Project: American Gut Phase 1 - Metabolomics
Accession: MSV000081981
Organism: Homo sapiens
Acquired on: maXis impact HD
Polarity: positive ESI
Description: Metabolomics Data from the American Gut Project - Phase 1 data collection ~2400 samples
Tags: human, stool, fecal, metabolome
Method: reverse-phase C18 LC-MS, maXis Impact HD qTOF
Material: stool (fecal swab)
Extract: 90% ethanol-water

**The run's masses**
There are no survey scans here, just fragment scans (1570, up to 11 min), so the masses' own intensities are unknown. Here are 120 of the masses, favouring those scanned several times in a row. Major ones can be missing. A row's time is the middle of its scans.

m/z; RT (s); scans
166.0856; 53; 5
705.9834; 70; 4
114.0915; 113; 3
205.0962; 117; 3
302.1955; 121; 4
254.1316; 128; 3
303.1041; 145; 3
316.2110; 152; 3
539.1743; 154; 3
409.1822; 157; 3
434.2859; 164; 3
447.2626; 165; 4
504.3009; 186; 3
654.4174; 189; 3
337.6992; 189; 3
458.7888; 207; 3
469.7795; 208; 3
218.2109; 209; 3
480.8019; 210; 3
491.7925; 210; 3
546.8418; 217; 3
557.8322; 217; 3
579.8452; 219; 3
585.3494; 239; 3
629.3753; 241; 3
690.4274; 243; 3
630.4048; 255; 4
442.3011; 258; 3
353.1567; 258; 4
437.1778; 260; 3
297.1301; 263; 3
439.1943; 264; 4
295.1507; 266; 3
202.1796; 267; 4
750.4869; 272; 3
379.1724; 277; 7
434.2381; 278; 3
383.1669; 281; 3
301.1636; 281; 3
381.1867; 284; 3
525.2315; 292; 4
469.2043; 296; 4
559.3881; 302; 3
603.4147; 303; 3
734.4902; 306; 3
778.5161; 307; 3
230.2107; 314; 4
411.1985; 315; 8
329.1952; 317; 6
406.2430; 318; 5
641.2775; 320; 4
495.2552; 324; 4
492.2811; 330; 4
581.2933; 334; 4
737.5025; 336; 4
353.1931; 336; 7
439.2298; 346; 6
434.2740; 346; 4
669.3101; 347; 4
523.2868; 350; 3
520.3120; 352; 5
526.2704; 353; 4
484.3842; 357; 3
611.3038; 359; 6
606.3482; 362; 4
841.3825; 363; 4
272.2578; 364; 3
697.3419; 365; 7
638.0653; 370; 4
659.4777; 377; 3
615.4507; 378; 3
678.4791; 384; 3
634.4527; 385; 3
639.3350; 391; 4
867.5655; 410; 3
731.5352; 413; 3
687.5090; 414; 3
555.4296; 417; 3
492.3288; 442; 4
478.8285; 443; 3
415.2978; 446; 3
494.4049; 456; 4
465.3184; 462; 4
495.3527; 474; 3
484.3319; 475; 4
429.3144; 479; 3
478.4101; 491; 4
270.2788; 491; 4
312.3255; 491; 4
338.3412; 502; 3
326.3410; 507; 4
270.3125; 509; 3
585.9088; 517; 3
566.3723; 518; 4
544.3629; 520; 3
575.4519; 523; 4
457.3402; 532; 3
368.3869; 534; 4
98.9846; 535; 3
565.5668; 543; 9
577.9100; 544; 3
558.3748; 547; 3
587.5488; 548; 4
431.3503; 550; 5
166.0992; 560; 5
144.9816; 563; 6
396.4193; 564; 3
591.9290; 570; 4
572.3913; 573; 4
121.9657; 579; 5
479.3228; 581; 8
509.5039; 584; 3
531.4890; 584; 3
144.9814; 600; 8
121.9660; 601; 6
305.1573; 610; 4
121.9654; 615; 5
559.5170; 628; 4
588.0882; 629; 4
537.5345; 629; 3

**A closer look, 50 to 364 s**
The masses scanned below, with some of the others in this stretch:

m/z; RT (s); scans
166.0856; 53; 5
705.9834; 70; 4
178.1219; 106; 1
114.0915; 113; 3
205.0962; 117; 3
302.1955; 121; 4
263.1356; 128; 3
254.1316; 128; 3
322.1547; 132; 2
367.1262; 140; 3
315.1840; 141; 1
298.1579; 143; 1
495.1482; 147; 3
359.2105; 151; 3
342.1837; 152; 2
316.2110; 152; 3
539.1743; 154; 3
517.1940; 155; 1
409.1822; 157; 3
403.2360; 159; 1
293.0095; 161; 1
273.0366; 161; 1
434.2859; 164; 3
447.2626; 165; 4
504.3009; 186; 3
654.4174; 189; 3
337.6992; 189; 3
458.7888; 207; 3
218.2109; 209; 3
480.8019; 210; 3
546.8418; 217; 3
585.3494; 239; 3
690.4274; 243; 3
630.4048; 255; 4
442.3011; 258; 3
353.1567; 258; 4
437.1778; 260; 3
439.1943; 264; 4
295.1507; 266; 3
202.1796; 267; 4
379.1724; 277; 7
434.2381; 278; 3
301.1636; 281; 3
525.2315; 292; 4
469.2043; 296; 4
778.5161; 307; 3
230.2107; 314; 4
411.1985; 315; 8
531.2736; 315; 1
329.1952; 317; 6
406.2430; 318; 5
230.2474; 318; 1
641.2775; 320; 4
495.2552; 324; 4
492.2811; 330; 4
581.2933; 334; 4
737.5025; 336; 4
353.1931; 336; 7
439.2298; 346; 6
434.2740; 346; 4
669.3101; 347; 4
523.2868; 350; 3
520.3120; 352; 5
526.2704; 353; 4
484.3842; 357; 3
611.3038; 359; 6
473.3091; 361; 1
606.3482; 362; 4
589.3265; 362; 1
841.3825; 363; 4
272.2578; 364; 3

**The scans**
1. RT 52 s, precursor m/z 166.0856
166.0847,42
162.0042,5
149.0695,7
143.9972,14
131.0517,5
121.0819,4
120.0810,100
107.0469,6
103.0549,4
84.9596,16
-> Phenylalanine, NC(Cc1ccccc1)C(=O)O; C9H11NO2, [M+H]+. No standard was run. Likely class: Carboxylic acids and derivatives. This scan alone may not settle the call.
Assigned peaks: 166.0847 C9H12NO2+ (precursor); 120.0810 C8H10N+ phenylalanine immonium; 103.0549 C8H7+ loss of CH5NO2
Ranked candidates for C9H11NO2 [M+H]+: Phenylalanine, NC(Cc1ccccc1)C(=O)O, p=91%; none of these, p=9%

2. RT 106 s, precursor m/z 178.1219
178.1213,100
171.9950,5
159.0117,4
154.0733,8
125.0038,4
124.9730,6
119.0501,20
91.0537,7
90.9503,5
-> The ion is C11H16NO+. This scan alone may not settle the call.

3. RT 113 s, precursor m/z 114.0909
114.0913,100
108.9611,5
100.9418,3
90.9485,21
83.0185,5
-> The ion is C6H12NO+. This scan alone may not settle the call.

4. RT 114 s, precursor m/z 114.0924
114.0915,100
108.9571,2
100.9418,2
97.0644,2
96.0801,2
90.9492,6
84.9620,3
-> Reads as inorganic or metal-containing ion.

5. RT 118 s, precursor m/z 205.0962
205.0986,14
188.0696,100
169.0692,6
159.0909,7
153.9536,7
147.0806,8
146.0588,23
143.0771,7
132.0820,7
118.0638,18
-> [M+H]+ of C11H12N2O2, probably Tryptophan, NC(Cc1c[nH]c2ccccc12)C(=O)O. Likely class: Indoles and derivatives. This scan alone may not settle the call.
Assigned peaks: 205.0986 C11H13N2O2+ (precursor); 188.0696 C11H10NO2+ loss of NH3; 159.0909 C10H11N2+ tryptophan immonium; 147.0806 C10H11O+ loss of CH2N2O; 146.0588 C9H8NO+ loss of C2H5NO
Ranked candidates for C11H12N2O2 [M+H]+: Tryptophan, NC(Cc1c[nH]c2ccccc12)C(=O)O, p=87%; none of these, p=13%

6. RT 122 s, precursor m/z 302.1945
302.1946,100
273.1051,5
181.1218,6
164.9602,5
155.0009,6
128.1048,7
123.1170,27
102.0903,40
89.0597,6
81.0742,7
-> C15H28NO5+; most likely C15H27NO5 as [M+H]+. No structure assigned. This scan alone may not settle the call.
Assigned peaks: 302.1946 C15H28NO5+ (precursor); 181.1218 C11H17O2+ loss of C4H11NO3; 123.1170 C9H15+ loss of C6H13NO5; 102.0903 C5H12NO+; 89.0597 C4H9O2+
Ranked candidates for C15H27NO5 [M+H]+: CC1(C)CC(OC(=O)CCC(=O)O)CC(C)(C)N1CCO, p=46%; CC1(C)CC(O)CC(C)(C)N1CCOC(=O)CCC(=O)O, p=3%; CCON1C(C)(C)CC(OC(=O)CCC(=O)O)CC1(C)C, p=3%; none of these, p=48%

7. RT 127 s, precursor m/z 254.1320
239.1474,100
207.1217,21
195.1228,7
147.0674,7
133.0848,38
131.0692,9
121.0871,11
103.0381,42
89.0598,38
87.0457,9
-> Low-mass fragments fit 103.0381 C4H7O3+. No formula scored well. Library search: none.

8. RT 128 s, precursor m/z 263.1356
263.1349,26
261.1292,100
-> Ion formula probably C12H20N2NaO3+. Another ion of the same compound would help confirm this.

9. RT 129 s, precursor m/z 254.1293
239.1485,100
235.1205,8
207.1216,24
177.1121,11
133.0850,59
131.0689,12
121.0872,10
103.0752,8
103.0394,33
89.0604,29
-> No formula scored well. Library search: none.

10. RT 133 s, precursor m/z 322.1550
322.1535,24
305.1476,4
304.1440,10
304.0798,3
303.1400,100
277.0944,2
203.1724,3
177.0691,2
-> Ion formula probably C19H20N3O2+. This scan alone may not settle the call.

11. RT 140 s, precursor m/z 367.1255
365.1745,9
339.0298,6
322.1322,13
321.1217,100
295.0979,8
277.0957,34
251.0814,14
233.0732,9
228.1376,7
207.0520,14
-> Ion formula probably C18H18F3N2O3+. This scan alone may not settle the call.
Assigned peaks: 321.1217 C17H16F3N2O+ loss of CH2O2; 277.0957 C15H12F3N2+ loss of C3H6O3; 233.0732 C9H11F2N2O3+ loss of C9H7F; 228.1376 C15H18NO+ loss of C3F3NO2
Ranked candidates for C18H17F3N2O3 [M+H]+: Ridogrel, O=C(O)CCCCON=C(c1cccnc1)c1cccc(C(F)(F)F)c1, p=22%; none of these, p=78%

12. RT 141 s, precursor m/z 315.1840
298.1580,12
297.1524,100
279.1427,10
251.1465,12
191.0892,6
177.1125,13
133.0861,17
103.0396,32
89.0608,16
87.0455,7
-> Reads as magnesium adduct ion (MgC15H31O3S+).

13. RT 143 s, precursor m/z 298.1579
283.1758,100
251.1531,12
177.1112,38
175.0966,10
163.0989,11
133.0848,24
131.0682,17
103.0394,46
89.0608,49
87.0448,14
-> Low-mass fragments fit 87.0448 C4H7O2+. No formula scored well. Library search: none.

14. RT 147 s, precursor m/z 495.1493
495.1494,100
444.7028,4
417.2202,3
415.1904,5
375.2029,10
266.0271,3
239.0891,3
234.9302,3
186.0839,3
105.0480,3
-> Precursor loses SO3 to 415.1904. No formula scored well. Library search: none.

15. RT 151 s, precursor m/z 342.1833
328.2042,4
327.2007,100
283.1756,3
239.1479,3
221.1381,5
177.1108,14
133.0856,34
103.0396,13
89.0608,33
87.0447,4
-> Reads as magnesium adduct ion (MgC18H28N3S+).

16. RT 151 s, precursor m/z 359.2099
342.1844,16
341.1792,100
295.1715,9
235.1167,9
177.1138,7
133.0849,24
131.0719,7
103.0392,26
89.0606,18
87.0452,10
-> Reads as magnesium adduct ion (MgC17H35O4S+).

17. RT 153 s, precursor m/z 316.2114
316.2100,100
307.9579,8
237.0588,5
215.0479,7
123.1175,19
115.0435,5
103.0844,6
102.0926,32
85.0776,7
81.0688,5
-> The ion is C16H30NO5+. This scan alone may not settle the call.

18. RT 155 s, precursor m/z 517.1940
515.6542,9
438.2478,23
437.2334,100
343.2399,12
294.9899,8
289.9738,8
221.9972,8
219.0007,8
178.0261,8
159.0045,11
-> Ion formula probably C18H38NaO13S+. Another ion of the same compound would help confirm this.
Assigned peaks: 437.2334 C18H38NaO10+ loss of SO3

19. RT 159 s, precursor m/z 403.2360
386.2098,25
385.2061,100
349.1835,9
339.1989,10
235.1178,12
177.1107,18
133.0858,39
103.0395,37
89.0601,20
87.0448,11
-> Reads as magnesium adduct ion (MgC14H36N4O6Na+).

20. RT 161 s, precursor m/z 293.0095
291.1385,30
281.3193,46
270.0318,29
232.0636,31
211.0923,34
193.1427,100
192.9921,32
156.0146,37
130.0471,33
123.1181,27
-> No formula scored well. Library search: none.

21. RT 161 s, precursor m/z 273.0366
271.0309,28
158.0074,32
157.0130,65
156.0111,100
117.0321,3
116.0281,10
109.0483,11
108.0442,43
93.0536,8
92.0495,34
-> C10H13N2O3S2+; most likely C10H12N2O3S2 as [M+H]+. No structure assigned. Likely class: Benzene and substituted derivatives.
Assigned peaks: 157.0130 C7H9S2+ loss of C3H4N2O3; 156.0111 C6H6NO2S+ loss of C4H7NOS; 108.0442 C6H6NO+ loss of C4H7NO2S2; 92.0495 C6H6N+ loss of C4H7NO3S2
Ranked candidates for C10H12N2O3S2 [M+H]+: Nc1ccc(S(=O)(=O)NC2CCSC2=O)cc1 (in silico), p=18%; none of these, p=82%

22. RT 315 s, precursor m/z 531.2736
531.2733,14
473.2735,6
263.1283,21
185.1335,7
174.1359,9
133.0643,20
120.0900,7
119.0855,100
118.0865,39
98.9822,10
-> Low-mass fragments fit 119.0855 C9H11+, 118.0865 C5H12NO2+. No formula scored well. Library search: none.

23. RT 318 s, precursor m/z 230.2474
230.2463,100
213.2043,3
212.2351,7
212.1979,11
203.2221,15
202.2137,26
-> The ion is C14H32NO+. This scan alone may not settle the call.

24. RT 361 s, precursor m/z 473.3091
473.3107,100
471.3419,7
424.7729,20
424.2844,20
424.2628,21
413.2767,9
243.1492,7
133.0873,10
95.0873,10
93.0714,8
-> No formula scored well. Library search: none.

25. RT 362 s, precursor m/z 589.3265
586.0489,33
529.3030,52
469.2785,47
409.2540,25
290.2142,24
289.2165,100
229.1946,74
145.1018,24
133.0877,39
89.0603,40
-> Precursor loses C2H4O2 to 529.3030. Low-mass fragments fit 145.1018 C11H13+, 89.0603 C4H9O2+. Possible markers: 89.0603 (polyethylene glycol unit). No formula scored well. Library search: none.

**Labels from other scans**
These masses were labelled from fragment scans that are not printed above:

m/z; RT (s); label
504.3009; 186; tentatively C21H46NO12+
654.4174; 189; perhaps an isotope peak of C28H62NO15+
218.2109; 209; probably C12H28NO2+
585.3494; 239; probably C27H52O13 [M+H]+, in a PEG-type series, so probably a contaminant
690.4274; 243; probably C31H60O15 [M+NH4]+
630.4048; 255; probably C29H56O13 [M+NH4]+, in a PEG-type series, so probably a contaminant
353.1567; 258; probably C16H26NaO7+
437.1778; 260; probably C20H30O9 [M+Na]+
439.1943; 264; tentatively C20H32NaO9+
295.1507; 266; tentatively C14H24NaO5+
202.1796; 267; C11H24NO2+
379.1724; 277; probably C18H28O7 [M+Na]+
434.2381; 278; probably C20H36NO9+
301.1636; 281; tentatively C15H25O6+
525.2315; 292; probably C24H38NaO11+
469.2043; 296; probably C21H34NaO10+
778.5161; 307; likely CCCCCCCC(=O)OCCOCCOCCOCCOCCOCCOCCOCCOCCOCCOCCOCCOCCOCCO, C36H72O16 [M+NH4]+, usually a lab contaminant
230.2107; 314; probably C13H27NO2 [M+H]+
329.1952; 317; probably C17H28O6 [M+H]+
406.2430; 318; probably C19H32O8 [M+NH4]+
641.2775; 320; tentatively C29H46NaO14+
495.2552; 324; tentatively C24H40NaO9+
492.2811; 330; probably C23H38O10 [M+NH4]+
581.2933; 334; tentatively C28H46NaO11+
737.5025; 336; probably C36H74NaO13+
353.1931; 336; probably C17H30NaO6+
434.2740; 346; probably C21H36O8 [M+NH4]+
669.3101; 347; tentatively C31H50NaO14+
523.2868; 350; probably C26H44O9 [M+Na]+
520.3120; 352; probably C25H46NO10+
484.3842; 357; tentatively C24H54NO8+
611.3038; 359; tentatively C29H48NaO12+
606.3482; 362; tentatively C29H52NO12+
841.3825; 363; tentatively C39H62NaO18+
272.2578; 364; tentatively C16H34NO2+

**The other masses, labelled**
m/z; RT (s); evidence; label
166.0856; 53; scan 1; likely Phenylalanine, C9H11NO2 [M+H]+
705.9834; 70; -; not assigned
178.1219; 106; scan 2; probably C11H16NO+
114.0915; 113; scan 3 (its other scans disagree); probably C6H12NO+
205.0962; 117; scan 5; likely Tryptophan, C11H12N2O2 [M+H]+
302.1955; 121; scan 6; probably C15H27NO5 [M+H]+
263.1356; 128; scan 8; tentatively C12H20N2NaO3+
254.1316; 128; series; probably an ethoxylated polymer, one of a series with steps of C2H4O
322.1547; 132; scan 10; tentatively C19H20N3O2+
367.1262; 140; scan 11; tentatively C18H18F3N2O3+
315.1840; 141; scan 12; probably a magnesium adduct ion, in a PEG-type series, so probably a contaminant
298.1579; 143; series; probably an ethoxylated polymer, one of a series with steps of C2H4O
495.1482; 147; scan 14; not assigned
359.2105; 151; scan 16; probably a magnesium adduct ion, in a PEG-type series, so probably a contaminant
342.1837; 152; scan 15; probably a magnesium adduct ion, in a PEG-type series, so probably a contaminant
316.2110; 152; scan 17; probably C16H30NO5+
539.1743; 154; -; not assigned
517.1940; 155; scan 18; tentatively C18H38NaO13S+
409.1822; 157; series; probably an ethoxylated polymer, one of a series with steps of C2H4O
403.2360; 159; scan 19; probably a magnesium adduct ion, in a PEG-type series, so probably a contaminant
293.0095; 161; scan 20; not assigned
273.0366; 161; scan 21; probably C10H12N2O3S2 [M+H]+
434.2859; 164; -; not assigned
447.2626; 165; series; probably an ethoxylated polymer, one of a series with steps of C2H4O
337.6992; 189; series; probably an ethoxylated polymer, one of a series with steps of C2H4O
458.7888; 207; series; probably an ethoxylated polymer, one of a series with steps of C2H4O
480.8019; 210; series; probably an ethoxylated polymer, one of a series with steps of C2H4O
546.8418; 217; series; probably an ethoxylated polymer, one of a series with steps of C2H4O
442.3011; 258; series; probably an ethoxylated polymer, one of a series with steps of C2H4O
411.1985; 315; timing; probably [M+Na]+ of the molecule that gives 406.2430 (C19H32O8)
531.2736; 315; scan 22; not assigned
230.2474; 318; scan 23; probably C14H32NO+
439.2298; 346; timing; probably [M+Na]+ of the molecule that gives 434.2740 (C21H36O8)
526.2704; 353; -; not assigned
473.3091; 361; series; probably an ethoxylated polymer, one of a series with steps of C2H4O
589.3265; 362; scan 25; not assigned

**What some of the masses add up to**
- At 318 s, 2 masses probably come from one molecule, C19H32O8: 406.2430 [M+NH4]+ and 411.1985 [M+Na]+.
- At 346 s, 2 masses probably come from one molecule, C21H36O8: 434.2740 [M+NH4]+ and 439.2298 [M+Na]+.